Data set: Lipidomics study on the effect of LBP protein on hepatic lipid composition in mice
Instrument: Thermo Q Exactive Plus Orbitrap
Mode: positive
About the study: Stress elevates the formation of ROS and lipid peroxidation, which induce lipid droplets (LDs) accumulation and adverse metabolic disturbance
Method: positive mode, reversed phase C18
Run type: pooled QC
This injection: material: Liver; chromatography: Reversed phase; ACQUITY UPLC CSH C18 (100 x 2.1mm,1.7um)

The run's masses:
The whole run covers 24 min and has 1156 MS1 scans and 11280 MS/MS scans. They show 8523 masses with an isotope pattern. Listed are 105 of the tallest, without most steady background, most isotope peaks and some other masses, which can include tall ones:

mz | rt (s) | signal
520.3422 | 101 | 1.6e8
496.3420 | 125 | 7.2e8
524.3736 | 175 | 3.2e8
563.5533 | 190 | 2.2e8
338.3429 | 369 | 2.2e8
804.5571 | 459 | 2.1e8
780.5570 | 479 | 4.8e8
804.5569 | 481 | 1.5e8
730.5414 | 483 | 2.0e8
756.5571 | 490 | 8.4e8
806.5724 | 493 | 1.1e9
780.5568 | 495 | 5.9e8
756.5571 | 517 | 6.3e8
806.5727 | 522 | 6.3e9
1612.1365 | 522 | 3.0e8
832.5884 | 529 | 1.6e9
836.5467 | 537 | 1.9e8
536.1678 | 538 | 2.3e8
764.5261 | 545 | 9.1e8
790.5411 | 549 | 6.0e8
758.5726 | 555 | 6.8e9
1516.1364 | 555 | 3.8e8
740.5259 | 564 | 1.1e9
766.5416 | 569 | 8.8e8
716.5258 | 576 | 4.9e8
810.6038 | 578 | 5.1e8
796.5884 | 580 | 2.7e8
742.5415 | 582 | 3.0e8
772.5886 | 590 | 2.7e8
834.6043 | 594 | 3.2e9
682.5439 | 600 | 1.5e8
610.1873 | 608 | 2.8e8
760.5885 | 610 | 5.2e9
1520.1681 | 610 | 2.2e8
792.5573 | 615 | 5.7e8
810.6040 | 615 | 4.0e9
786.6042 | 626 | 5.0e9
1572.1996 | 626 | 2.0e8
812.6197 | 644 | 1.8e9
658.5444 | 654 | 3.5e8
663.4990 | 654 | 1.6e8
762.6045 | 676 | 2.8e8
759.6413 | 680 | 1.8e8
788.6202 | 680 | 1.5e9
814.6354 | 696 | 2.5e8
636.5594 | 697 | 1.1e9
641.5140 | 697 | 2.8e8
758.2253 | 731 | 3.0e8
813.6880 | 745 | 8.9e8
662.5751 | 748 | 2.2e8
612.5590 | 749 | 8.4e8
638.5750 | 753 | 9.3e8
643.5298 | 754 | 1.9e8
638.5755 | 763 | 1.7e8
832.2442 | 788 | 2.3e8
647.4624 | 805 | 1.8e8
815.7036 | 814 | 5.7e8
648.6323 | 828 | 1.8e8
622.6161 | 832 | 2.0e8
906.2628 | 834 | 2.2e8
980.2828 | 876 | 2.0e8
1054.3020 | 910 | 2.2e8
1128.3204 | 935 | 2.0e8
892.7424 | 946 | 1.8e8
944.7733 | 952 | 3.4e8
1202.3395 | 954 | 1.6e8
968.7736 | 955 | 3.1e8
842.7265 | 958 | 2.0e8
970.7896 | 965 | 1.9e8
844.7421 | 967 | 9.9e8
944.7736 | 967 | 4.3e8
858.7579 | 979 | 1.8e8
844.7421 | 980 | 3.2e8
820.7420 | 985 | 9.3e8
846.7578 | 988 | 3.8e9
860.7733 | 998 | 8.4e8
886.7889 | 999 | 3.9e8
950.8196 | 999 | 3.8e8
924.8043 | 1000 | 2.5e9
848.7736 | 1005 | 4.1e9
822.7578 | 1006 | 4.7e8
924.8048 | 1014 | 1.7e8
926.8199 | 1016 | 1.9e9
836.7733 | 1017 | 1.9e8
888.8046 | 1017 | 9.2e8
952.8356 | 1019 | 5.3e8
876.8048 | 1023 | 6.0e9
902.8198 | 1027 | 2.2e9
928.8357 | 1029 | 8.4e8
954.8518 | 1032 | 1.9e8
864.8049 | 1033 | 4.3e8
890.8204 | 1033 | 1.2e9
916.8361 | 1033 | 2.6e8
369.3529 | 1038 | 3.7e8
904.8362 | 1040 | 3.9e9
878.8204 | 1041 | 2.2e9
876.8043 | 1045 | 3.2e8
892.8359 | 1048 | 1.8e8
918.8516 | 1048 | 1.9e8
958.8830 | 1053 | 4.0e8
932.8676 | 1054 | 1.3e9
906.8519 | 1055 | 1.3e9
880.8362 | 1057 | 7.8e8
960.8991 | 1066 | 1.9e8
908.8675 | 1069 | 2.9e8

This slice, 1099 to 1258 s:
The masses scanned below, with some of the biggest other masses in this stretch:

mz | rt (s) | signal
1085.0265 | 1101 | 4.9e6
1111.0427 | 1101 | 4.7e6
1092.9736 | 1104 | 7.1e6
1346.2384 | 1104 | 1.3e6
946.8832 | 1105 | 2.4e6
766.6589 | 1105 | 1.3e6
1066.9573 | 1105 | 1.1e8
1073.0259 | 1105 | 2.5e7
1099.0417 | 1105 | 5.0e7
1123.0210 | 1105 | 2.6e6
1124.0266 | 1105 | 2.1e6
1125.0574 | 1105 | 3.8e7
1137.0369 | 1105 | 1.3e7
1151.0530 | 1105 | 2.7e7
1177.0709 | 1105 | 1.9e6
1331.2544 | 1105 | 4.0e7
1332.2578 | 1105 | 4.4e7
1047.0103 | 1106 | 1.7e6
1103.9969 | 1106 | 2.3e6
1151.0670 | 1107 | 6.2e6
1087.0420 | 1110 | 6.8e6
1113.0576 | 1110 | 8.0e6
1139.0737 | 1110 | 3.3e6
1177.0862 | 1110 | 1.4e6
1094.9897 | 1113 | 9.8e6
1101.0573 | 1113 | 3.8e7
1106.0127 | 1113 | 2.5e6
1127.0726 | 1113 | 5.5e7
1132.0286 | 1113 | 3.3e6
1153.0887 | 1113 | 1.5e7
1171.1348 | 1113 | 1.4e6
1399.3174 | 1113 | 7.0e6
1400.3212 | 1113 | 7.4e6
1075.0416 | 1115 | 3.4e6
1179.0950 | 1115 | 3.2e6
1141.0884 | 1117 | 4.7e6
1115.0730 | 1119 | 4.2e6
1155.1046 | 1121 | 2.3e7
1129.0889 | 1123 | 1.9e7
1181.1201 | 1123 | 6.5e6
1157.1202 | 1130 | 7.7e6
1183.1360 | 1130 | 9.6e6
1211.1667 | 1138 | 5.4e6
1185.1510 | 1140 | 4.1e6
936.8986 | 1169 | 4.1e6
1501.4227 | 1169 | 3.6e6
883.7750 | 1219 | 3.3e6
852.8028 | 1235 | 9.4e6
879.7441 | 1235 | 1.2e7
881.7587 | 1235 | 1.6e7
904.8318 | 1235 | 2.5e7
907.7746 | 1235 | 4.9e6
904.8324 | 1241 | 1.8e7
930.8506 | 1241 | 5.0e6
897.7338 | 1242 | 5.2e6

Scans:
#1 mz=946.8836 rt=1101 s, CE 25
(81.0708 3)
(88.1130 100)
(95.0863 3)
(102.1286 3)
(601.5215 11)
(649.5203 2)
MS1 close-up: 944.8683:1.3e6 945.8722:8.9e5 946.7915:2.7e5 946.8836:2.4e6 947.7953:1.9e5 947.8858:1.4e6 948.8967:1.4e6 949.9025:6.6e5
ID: Tentative composition C60H116NO6+. The call may need more than this one scan.

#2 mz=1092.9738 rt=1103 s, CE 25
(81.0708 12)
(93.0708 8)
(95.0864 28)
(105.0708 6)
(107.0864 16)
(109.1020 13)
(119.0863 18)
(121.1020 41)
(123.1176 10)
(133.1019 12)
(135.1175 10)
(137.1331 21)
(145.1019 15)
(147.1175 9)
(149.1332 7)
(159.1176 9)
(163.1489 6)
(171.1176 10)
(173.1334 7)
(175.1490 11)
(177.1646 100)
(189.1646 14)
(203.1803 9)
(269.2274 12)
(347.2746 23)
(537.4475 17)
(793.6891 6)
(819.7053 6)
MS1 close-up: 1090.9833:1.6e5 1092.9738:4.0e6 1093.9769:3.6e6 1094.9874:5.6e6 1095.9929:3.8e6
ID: By mass alone: 145.1019 C11H13+, 137.1331 C10H17+, 119.0863 C9H11+, 107.0864 C8H11+, 95.0864 C7H11+. No confident formula. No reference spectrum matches.

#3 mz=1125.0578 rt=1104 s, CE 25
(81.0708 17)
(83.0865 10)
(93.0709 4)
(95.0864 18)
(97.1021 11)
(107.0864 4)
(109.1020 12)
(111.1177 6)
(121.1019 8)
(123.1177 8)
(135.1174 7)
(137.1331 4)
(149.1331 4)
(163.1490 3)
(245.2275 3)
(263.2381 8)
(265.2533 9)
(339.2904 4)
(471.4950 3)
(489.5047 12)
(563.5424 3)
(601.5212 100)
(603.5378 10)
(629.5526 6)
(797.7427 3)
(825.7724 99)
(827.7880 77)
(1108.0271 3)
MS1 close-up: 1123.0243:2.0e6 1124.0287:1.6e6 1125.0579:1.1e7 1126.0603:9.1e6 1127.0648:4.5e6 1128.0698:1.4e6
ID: Tentative composition C73H138NO6+.

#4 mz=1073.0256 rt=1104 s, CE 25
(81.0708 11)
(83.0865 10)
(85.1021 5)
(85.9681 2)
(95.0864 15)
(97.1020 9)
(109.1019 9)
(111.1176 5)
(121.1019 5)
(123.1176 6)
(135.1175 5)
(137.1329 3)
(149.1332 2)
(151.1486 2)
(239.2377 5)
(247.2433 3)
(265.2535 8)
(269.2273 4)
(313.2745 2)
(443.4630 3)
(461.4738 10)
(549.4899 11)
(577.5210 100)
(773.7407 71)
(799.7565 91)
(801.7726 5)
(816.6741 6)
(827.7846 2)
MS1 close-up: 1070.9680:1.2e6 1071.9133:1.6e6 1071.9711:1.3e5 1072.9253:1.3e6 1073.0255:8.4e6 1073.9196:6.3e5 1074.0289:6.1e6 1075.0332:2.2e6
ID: Ion formula C69H134NO6+; adduct and structure open.

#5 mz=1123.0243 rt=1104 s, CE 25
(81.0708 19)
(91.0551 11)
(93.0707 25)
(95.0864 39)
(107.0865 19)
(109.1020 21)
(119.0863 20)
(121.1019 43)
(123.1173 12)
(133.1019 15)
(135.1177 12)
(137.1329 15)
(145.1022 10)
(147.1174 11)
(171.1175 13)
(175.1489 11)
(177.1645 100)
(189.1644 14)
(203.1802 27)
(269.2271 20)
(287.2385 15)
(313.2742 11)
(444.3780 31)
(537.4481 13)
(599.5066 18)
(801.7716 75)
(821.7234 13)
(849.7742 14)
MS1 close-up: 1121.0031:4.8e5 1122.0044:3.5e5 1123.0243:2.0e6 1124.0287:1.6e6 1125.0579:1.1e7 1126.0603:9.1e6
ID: By mass alone: 119.0863 C9H11+, 109.1020 C8H13+, 95.0864 C7H11+, 93.0707 C7H9+, 81.0708 C6H9+. No confident formula. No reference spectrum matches.

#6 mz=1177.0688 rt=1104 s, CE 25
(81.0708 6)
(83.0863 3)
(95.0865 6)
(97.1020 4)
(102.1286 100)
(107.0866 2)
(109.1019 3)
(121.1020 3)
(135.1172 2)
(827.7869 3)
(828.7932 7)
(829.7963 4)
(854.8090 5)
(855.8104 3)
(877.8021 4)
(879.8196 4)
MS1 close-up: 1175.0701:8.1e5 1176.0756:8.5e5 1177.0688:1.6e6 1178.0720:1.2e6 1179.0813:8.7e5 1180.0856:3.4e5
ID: By mass alone: 102.1286 C6H16N+, 95.0865 C7H11+, 81.0708 C6H9+. No confident formula. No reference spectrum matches.

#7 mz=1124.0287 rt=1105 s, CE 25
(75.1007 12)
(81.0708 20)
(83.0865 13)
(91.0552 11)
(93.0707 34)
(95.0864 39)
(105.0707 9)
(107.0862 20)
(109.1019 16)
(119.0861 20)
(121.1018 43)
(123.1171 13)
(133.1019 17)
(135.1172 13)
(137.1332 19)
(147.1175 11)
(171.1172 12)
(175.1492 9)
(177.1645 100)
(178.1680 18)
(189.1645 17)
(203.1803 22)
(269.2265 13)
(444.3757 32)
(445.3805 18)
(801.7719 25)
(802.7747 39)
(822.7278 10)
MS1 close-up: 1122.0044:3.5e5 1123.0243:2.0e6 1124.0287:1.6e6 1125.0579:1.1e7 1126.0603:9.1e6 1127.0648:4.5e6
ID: By mass alone: 119.0861 C9H11+, 107.0862 C8H11+, 95.0864 C7H11+, 93.0707 C7H9+, 81.0708 C6H9+. No confident formula. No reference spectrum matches.

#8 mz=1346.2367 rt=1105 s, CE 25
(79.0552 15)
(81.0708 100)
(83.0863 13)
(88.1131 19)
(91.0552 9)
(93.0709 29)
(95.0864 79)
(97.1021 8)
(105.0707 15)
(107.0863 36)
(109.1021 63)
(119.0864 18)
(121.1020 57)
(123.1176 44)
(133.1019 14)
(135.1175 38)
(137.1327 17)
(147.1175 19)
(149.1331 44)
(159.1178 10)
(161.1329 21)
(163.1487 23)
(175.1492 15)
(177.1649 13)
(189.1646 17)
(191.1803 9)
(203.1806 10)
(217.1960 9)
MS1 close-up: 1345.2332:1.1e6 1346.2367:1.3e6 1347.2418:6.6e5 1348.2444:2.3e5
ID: By mass alone: 149.1331 C11H17+, 123.1176 C9H15+, 109.1021 C8H13+, 95.0864 C7H11+, 81.0708 C6H9+. No confident formula. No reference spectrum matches.

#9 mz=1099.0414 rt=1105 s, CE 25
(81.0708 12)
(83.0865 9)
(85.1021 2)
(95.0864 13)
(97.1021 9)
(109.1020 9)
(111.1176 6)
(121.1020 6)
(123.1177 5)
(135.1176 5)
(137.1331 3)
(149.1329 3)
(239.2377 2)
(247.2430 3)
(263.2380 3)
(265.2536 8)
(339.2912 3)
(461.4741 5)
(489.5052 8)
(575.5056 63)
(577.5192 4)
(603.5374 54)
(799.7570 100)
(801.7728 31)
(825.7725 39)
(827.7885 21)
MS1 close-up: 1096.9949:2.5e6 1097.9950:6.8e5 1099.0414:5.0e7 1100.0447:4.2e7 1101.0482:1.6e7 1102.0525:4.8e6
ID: Ion formula C71H136NO6+; adduct and structure open.

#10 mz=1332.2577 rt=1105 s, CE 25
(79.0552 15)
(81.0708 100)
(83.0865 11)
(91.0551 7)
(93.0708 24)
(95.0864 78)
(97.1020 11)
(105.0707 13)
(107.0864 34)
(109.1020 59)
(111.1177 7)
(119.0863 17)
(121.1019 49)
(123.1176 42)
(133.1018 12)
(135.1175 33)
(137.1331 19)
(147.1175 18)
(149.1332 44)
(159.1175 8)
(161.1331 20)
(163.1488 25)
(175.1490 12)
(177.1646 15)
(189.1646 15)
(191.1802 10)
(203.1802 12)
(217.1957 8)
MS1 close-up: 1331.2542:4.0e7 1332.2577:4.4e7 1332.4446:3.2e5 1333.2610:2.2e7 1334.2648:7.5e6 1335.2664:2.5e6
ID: By mass alone: 149.1332 C11H17+, 123.1176 C9H15+, 109.1020 C8H13+, 95.0864 C7H11+, 81.0708 C6H9+. No confident formula. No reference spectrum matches.

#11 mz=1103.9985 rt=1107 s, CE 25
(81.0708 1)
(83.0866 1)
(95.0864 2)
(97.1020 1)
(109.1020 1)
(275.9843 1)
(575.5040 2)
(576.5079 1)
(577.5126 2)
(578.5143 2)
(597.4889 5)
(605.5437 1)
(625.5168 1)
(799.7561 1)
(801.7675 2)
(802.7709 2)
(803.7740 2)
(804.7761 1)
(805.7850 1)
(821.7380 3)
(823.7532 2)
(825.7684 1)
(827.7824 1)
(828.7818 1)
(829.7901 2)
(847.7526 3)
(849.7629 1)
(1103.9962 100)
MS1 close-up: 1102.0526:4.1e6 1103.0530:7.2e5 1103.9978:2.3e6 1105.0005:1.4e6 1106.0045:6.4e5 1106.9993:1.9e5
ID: Tentative composition C71H132NaO6+. This ion alone may not settle the call.

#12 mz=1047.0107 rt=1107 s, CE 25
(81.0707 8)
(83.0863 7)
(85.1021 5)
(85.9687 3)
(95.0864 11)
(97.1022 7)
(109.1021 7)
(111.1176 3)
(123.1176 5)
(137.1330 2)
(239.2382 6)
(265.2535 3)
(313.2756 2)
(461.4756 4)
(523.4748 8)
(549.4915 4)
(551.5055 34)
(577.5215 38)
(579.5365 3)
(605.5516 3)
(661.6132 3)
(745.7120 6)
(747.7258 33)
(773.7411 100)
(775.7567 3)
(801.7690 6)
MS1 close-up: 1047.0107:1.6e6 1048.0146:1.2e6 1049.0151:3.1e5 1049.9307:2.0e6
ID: By mass alone: 109.1021 C8H13+, 97.1022 C7H13+, 95.0864 C7H11+, 83.0863 C6H11+, 81.0707 C6H9+. No confident formula. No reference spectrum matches.

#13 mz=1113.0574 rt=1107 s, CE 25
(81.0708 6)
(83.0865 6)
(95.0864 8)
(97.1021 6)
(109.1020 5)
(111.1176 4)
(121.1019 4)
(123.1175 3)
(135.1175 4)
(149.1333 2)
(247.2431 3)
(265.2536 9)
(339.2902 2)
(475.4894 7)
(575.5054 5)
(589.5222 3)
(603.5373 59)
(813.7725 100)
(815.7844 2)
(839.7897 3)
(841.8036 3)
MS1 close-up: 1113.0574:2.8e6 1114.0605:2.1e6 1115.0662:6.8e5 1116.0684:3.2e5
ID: Ion formula C72H138NO6+; adduct and structure open.

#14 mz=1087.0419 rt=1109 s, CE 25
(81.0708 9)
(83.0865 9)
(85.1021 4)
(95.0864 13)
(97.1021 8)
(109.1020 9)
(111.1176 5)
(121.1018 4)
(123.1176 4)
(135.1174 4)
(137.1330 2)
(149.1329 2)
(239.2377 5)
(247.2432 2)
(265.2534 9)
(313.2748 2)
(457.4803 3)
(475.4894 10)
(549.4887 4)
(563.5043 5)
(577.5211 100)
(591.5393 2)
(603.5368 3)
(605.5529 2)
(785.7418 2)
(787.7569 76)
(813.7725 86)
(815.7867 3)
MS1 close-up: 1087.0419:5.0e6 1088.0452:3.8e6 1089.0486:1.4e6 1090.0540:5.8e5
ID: Tentative composition C70H136NO6+.

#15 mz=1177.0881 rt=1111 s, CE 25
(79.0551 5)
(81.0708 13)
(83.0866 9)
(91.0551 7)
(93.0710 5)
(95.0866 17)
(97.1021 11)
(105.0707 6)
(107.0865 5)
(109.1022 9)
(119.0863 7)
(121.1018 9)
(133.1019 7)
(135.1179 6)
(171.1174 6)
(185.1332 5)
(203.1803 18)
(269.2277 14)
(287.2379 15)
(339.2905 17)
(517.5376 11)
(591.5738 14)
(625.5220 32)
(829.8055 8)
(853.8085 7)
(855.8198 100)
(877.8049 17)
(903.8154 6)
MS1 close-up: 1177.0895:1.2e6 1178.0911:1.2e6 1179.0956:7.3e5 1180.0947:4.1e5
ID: Ion formula C77H142NO6+; adduct and structure open.

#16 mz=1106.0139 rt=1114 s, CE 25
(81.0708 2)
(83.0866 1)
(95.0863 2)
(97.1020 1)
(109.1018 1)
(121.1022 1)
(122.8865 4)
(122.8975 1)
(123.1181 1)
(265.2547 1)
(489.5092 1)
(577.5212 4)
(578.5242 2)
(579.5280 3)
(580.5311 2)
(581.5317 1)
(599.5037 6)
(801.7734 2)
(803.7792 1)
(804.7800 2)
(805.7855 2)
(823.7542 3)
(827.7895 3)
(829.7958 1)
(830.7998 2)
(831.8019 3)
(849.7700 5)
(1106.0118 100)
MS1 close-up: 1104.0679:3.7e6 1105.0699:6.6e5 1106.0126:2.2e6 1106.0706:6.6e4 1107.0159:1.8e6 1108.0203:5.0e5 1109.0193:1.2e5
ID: Ion formula C71H134NaO6+; adduct and structure open. This ion alone may not settle the call.

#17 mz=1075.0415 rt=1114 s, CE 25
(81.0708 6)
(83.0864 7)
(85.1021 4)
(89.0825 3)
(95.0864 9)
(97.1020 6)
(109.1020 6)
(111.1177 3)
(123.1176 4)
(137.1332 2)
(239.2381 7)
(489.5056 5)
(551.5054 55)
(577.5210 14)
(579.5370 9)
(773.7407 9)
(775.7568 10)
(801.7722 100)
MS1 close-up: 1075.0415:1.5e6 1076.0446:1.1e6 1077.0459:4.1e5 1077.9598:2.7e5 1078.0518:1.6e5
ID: Ion formula C69H136NO6+; adduct and structure open.

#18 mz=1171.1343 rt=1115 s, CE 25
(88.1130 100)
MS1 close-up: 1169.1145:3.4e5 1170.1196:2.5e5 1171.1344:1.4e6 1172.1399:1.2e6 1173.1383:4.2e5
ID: Ion formula C76H148NO6+; adduct and structure open. This scan alone may not settle the call.

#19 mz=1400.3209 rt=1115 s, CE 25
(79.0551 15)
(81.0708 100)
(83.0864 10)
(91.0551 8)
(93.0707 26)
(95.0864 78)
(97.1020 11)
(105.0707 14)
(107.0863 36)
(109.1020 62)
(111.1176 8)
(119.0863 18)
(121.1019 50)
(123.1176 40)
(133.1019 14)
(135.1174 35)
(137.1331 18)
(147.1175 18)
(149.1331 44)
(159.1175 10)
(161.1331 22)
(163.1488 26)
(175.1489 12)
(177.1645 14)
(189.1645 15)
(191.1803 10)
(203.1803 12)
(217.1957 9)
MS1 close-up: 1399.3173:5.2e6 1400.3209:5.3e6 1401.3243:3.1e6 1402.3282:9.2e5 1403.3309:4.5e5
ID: By mass alone: 149.1331 C11H17+, 123.1176 C9H15+, 109.1020 C8H13+, 95.0864 C7H11+, 81.0708 C6H9+. No confident formula. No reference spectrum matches.

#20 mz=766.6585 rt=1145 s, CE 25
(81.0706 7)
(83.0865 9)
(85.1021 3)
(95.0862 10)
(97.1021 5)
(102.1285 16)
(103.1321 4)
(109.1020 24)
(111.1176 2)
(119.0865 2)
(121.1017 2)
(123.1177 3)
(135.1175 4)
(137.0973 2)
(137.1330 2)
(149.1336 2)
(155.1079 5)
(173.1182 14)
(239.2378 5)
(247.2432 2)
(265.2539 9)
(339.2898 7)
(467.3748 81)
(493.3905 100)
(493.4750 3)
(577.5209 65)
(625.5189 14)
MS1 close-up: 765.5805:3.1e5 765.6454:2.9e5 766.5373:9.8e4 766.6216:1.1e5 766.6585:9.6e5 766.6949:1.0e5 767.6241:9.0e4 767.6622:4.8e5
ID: Ion formula C46H88NO7+; adduct and structure open.

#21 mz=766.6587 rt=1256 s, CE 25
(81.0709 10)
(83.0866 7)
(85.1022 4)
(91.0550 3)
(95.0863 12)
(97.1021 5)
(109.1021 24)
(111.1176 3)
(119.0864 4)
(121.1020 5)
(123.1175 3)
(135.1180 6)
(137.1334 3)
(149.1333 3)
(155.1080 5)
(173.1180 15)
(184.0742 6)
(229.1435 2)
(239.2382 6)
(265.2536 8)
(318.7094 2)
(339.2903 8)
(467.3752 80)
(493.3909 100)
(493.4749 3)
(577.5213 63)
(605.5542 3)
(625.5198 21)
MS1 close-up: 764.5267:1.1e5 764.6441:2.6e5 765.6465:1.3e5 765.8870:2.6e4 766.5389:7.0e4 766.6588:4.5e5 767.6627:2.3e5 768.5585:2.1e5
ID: Tentative composition C46H88NO7+.

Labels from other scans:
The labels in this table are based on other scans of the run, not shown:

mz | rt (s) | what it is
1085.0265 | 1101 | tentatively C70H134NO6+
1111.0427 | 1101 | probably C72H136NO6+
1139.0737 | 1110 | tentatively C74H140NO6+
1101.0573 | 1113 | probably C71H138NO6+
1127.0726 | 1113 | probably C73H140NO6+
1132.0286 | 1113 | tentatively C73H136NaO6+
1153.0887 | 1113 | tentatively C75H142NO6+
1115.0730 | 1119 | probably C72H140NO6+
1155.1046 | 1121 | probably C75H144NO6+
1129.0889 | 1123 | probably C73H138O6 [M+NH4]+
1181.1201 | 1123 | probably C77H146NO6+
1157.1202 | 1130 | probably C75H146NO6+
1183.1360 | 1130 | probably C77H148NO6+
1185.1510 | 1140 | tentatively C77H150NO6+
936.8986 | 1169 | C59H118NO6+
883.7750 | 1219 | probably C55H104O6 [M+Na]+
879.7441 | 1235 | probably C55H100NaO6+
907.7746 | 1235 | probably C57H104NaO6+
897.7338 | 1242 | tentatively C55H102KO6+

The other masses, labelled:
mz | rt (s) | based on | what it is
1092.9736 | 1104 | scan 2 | unlabelled
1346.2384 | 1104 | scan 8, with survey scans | probably an isotope peak of 1345.2330
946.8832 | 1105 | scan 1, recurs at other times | tentatively C60H116NO6+ (perhaps background, or a peak's tail)
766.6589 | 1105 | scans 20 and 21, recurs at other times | probably C46H88NO7+ (perhaps background, or a peak's tail)
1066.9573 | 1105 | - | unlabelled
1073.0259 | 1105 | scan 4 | probably C69H134NO6+
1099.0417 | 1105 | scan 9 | probably C71H136NO6+
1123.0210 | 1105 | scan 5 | unlabelled
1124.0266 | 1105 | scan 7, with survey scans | probably an isotope peak of 1123.0210
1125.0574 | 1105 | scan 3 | tentatively C73H138NO6+
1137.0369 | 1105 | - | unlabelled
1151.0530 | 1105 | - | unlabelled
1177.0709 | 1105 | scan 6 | unlabelled
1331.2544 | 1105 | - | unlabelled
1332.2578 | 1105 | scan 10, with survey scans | probably an isotope peak of 1331.2544
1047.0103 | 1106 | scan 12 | unlabelled
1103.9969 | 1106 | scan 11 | tentatively C71H132NaO6+
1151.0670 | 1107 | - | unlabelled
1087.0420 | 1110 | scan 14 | tentatively C70H136NO6+
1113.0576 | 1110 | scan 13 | probably C72H138NO6+
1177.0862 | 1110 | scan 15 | probably C77H142NO6+
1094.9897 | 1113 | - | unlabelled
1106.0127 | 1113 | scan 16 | probably C71H134NaO6+
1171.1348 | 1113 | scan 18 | probably C76H148NO6+
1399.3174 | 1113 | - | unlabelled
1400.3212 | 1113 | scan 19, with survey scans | probably an isotope peak of 1399.3174
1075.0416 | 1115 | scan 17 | probably C69H136NO6+
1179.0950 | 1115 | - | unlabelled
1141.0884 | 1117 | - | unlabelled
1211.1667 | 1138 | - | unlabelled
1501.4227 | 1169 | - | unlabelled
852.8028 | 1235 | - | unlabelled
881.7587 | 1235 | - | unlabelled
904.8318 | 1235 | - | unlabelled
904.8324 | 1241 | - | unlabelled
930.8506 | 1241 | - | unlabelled